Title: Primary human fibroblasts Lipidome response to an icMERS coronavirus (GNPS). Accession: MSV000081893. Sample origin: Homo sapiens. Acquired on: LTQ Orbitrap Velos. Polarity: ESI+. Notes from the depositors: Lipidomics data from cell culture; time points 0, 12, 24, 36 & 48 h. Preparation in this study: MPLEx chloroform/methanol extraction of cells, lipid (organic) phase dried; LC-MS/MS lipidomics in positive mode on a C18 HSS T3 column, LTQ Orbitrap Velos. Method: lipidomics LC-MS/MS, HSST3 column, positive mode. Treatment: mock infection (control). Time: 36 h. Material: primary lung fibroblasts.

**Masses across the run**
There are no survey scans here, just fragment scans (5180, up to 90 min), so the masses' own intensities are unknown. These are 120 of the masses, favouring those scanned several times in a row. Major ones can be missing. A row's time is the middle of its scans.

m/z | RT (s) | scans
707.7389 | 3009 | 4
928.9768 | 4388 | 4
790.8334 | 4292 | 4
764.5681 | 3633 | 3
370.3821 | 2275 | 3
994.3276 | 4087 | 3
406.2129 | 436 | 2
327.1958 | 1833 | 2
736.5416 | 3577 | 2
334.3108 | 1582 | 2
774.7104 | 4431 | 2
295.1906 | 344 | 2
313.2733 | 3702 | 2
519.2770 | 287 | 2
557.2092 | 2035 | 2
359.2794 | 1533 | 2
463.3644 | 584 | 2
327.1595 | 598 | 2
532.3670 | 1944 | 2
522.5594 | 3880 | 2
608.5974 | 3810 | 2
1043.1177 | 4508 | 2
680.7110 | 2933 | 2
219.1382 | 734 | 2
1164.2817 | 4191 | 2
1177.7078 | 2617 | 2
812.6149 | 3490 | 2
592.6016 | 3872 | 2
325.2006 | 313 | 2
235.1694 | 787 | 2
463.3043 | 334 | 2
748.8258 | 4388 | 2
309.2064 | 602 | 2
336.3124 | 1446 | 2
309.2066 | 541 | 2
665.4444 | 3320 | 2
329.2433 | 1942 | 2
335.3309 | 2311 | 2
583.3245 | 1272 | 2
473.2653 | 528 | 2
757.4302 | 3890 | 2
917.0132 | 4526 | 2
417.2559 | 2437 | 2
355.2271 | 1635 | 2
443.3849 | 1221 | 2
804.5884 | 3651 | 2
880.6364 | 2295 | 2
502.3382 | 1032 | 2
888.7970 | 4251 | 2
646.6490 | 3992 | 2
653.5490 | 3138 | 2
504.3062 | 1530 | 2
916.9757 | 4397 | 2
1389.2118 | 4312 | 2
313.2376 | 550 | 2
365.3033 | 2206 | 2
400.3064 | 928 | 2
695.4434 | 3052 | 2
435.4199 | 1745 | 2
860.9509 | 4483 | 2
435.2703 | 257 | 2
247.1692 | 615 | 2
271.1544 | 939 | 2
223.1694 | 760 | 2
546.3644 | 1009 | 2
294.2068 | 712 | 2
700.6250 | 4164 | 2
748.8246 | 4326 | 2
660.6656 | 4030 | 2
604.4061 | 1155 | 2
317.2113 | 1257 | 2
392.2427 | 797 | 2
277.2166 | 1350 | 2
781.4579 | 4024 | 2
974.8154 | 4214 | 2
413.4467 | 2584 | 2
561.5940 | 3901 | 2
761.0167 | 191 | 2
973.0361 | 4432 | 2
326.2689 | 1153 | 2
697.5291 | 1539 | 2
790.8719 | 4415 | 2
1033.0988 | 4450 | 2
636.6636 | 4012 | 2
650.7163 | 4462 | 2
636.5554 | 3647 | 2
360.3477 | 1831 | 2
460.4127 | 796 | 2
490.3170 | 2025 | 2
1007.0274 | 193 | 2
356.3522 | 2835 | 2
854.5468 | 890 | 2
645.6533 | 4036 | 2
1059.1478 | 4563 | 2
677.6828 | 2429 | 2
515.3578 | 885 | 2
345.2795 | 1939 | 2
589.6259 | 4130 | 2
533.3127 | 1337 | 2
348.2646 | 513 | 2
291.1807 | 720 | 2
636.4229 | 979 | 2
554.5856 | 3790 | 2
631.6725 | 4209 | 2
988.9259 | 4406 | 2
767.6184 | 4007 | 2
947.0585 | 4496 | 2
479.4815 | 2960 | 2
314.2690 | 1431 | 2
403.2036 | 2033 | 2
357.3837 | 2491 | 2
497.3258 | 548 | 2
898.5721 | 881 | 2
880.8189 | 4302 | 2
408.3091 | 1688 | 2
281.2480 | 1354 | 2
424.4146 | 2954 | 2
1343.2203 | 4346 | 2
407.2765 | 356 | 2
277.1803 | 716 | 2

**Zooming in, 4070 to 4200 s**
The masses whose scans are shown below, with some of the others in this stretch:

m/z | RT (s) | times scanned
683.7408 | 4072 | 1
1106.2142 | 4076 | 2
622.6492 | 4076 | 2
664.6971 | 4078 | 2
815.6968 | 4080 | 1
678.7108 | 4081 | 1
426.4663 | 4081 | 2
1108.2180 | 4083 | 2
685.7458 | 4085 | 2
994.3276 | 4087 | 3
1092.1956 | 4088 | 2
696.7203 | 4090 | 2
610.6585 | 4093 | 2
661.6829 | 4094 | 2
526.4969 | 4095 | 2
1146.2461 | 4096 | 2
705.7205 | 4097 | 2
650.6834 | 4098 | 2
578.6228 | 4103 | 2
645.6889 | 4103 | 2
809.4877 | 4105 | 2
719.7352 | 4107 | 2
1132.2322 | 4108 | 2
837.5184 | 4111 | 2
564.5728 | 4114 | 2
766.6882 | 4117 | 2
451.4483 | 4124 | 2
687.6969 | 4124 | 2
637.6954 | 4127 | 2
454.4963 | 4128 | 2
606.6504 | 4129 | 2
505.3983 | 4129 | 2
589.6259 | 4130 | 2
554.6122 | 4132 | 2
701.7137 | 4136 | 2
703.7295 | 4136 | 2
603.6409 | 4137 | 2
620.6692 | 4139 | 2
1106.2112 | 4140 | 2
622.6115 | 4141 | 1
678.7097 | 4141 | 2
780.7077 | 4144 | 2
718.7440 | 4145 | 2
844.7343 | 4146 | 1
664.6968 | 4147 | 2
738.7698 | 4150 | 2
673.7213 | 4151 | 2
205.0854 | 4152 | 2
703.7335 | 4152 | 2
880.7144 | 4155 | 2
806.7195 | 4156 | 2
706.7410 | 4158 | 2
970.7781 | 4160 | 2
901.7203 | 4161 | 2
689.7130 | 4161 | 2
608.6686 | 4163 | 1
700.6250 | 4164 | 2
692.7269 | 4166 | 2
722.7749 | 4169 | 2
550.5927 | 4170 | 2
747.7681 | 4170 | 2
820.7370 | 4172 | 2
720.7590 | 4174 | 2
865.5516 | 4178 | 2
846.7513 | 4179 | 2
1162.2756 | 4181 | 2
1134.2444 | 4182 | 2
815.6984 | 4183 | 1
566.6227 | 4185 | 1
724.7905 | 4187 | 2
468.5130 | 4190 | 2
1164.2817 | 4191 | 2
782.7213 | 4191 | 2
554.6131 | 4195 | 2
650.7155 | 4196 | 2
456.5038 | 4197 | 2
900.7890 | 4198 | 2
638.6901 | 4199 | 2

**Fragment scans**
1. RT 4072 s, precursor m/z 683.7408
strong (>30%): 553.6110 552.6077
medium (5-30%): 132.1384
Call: Reads as inorganic or metal-containing ion.

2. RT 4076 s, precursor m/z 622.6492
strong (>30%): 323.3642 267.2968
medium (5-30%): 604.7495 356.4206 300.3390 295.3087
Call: Tentative composition C41H84NO2+. This scan alone may not settle the call.

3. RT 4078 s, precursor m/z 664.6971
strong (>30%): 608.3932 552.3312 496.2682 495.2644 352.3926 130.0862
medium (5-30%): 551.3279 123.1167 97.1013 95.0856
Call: Tentative composition C44H90NO2+. This scan alone may not settle the call.

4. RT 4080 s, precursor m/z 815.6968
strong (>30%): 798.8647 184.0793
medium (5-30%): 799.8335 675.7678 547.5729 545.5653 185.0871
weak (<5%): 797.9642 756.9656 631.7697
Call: Tentative composition C47H96N2O6P+. This scan alone may not settle the call. Much of the strong signal is not assigned to this ion.

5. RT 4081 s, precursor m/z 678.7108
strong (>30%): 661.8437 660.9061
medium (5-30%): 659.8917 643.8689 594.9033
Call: Reads as inorganic or metal-containing ion. This scan alone may not settle the call.

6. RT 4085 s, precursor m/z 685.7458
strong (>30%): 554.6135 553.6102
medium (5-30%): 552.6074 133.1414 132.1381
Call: Reads as inorganic or metal-containing ion. This scan alone may not settle the call.

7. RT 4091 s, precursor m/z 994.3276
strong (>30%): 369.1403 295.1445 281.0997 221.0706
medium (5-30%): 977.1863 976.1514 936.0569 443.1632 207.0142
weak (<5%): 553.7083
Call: Reads as siloxane background ion. This scan alone may not settle the call.

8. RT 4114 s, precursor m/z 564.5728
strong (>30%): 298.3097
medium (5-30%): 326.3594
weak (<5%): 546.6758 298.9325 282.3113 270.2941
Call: Tentative composition C37H74NO2+.
Fragment ions: 298.3097: C19H40NO+

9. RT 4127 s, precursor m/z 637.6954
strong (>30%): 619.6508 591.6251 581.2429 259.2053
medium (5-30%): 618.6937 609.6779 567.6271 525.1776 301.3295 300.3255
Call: No formula scored well. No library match.

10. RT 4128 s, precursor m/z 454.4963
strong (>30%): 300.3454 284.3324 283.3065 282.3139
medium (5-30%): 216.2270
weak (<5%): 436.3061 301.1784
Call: Tentative composition C30H64NO+.

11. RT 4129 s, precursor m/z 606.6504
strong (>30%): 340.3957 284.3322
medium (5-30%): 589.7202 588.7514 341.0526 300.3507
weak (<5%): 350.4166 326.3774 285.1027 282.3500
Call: Tentative formulas, best first: C41H84NO+, score 0.18. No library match.

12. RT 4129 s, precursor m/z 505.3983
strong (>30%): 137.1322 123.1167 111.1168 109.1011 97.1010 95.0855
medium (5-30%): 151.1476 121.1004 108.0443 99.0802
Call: Tentative formulas, best first: C30H53N2O4+, score 0.59. The first would be C30H52N2O4 as [M+H]+. Assuming C30H53N2O4+: assigned ions: 151.1476 C11H19+, 137.1322 C10H17+, 123.1167 C9H15+, 121.1004 C9H13+, 111.1168 C8H15+, 109.1011 C8H13+, 108.0443 C6H6NO+, 99.0802 C6H11O+, 97.1010 C7H13+, 95.0855 C7H11+. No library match.

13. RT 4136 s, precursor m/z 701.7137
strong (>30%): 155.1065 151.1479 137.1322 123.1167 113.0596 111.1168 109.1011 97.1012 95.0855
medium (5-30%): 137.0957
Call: Tentative formulas, best first: C48H93O2+, score 0.50. Assuming C48H93O2+: assigned ions: 155.1065 C9H15O2+, 151.1479 C11H19+, 137.1322 C10H17+, 137.0957 C9H13O+, 123.1167 C9H15+, 113.0596 C6H9O2+, 111.1168 C8H15+, 109.1011 C8H13+, 97.1012 C7H13+, 95.0855 C7H11+. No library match.

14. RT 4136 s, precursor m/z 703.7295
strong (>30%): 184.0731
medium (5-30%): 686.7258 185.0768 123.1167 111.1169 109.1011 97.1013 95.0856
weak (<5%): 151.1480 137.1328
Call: Small ions: 123.1167 C9H15+, 111.1169 C8H15+, 109.1011 C8H13+, 97.1013 C7H13+, 95.0856 C7H11+. No formula scored well. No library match.

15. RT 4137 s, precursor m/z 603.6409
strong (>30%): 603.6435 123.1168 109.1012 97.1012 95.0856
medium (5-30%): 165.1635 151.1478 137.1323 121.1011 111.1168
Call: Tentative composition C42H83O+.
Fragment ions: 603.6435: C42H83O+ (precursor); 165.1635: C12H21+; 151.1478: C11H19+; 137.1323: C10H17+; 123.1168: C9H15+; 121.1011: C9H13+; 111.1168: C8H15+; 109.1012: C8H13+; 97.1012: C7H13+; 95.0856: C7H11+

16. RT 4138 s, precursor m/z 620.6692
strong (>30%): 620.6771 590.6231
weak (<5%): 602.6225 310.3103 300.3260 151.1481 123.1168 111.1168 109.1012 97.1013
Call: Tentative formulas, best first: C42H86NO+, score 0.77. Assuming C42H86NO+: assigned ions: 590.6231 C40H80NO+, 310.3103 C20H40NO+, 300.3260 C19H42NO+, 151.1481 C11H19+, 123.1168 C9H15+, 111.1168 C8H15+, 109.1012 C8H13+, 97.1013 C7H13+. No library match.

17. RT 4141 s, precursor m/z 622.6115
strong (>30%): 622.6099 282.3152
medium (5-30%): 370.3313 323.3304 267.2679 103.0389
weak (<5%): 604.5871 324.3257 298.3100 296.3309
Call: Tentative formulas, best first: C40H80NO3+, score 0.54. Assuming C40H80NO3+: fragments: 370.3313 C22H44NO3+, 324.3257 C21H42NO+, 323.3304 C22H43O+, 298.3100 C19H40NO+, 296.3309 C20H42N+, 282.3152 C19H40N+, 267.2679 C18H35O+, 103.0389 C4H7O3+. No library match.

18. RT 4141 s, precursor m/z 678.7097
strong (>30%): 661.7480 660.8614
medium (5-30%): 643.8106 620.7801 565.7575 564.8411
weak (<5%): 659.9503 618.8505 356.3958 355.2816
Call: The ion is C45H92NO2+. This scan alone may not settle the call.

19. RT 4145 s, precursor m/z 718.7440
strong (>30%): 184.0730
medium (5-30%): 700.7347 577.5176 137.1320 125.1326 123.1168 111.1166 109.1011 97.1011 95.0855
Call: Mass differences fit H2O to 700.7347. Small ions: 137.1320 C10H17+, 125.1326 C9H17+, 123.1168 C9H15+, 111.1166 C8H15+, 109.1011 C8H13+, 97.1011 C7H13+, 95.0855 C7H11+. No formula scored well. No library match.

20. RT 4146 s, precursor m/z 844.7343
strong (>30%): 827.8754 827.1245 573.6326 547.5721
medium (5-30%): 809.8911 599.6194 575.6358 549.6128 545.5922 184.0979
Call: The ion is C53H98NO6+. This scan alone may not settle the call.

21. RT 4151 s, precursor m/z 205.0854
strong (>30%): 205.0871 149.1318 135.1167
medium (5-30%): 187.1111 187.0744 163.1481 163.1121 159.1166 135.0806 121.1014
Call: Tentative composition C12H13O3+. The call may need more than this one scan.

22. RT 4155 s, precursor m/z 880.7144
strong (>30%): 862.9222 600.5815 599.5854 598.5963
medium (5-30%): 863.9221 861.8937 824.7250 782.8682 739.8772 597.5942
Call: Tentative composition C52H99NO7P+.
Fragment ions: 824.7250: C50H99NO5P+ (loss of C2O2); 598.5963: C41H76NO+; 597.5942: C42H77O+

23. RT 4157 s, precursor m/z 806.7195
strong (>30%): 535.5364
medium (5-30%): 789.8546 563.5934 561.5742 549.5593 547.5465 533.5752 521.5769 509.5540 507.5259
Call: The ion is C50H96NO6+. This scan alone may not settle the call.

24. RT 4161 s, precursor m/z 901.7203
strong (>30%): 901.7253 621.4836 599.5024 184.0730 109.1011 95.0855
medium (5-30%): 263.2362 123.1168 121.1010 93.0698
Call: Small ions: 123.1168 C9H15+, 121.1010 C9H13+, 109.1011 C8H13+, 95.0855 C7H11+, 93.0698 C7H9+. No formula scored well. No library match.

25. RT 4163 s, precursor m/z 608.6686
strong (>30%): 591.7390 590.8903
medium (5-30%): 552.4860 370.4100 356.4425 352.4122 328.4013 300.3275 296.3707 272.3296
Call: Reads as inorganic or metal-containing ion. This scan alone may not settle the call.

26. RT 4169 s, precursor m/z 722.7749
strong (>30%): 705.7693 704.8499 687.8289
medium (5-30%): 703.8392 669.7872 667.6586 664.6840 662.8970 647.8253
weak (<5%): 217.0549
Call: Tentative composition C48H100NO2+.

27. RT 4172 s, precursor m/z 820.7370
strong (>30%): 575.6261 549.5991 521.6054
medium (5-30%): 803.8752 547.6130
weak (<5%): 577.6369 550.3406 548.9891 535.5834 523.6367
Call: Tentative composition C51H98NO6+.
Fragment ions: 549.5991: C38H77O+; 521.6054: C37H77+

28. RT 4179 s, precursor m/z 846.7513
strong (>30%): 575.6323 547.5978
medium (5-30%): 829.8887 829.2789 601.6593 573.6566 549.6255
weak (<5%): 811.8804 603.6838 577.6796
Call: Tentative composition C53H100NO6+. This scan alone may not settle the call.

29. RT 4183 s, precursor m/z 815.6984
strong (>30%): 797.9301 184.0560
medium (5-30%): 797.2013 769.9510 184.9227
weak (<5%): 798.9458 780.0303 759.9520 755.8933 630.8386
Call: Tentative composition C47H96N2O6P+. This scan alone may not settle the call. Much of the strong signal is not assigned to this ion.

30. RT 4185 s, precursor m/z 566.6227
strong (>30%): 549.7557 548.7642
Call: The ion is C38H80NO+. This scan alone may not settle the call.

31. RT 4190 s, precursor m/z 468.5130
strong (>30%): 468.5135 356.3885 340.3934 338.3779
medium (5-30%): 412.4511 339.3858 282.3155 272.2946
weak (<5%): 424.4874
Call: Ion C31H66NO+, likely [M]+ of C31H66NO; structure open.
Fragment ions: 468.5135: C31H66NO+ (precursor); 412.4511: C27H58NO+ (loss of C4H8); 356.3885: C23H50NO+; 340.3934: C23H50N+; 338.3779: C23H48N+; 282.3155: C19H40N+; 272.2946: C17H38NO+

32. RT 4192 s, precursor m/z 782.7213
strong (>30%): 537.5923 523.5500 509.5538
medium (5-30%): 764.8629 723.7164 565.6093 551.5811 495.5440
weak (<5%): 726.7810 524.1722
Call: The ion is C48H96NO6+. This scan alone may not settle the call.

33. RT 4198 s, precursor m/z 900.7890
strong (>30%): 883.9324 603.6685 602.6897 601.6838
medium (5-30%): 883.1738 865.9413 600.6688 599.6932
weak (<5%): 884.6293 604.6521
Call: Tentative composition C57H104NO6+. What was isolated is the M+2 isotope of that ion.

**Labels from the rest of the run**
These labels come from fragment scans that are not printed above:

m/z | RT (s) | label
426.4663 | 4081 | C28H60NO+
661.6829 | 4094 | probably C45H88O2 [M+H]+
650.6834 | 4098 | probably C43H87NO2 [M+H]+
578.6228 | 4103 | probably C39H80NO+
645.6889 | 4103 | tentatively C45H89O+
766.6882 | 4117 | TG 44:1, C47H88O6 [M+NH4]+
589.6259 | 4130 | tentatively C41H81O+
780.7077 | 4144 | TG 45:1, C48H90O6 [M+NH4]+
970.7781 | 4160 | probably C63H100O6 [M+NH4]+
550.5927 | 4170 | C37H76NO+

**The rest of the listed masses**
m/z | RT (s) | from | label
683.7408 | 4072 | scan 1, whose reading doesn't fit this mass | unknown
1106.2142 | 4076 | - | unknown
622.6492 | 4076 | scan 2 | tentatively C41H84NO2+
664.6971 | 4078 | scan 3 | tentatively C44H90NO2+
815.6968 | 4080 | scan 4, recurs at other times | tentatively C47H96N2O6P+ (the spectrum may be mixed) (perhaps background, or a peak's tail)
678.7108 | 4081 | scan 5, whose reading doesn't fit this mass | unknown
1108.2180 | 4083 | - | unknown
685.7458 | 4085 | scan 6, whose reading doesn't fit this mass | unknown
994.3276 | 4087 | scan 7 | probably a siloxane background ion
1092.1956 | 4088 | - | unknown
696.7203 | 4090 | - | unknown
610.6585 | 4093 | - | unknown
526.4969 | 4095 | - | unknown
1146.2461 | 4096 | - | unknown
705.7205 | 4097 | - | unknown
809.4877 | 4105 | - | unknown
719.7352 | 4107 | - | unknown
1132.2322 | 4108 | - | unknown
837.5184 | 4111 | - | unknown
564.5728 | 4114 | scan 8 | tentatively C37H74NO2+
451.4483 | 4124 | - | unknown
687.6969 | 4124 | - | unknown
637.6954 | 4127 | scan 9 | unknown
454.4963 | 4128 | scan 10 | tentatively C30H64NO+
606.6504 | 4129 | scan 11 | unknown
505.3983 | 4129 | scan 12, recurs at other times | unknown (perhaps background, or a peak's tail)
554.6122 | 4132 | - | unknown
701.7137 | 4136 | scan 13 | unknown
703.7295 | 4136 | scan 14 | unknown
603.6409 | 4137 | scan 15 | tentatively C42H83O+
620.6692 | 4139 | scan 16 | unknown
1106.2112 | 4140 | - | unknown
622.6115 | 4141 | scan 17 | unknown
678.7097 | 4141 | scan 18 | probably C45H92NO2+
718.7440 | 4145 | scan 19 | unknown
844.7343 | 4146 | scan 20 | probably C53H98NO6+
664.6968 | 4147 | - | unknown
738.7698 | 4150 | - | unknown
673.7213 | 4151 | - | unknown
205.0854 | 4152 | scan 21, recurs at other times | tentatively C12H13O3+ (perhaps background, or a peak's tail)
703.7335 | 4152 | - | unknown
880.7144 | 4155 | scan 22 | tentatively C52H99NO7P+
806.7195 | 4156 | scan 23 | probably C50H96NO6+
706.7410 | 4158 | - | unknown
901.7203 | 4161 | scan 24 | unknown
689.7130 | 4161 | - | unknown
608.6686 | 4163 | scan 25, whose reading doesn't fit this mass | unknown
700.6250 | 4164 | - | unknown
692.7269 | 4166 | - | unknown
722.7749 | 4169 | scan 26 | tentatively C48H100NO2+
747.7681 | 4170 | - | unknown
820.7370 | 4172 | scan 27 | tentatively C51H98NO6+
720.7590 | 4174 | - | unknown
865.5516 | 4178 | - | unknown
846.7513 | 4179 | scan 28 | tentatively C53H100NO6+
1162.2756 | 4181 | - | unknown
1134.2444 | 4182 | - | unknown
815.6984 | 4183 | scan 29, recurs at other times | tentatively C47H96N2O6P+ (the spectrum may be mixed) (perhaps background, or a peak's tail)
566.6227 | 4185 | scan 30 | probably C38H80NO+
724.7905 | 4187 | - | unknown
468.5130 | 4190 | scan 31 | probably C31H66NO [M]+
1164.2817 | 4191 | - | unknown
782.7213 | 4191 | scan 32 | probably C48H96NO6+
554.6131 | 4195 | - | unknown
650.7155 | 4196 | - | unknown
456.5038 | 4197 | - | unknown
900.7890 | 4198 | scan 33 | perhaps an isotope peak of C57H104NO6+
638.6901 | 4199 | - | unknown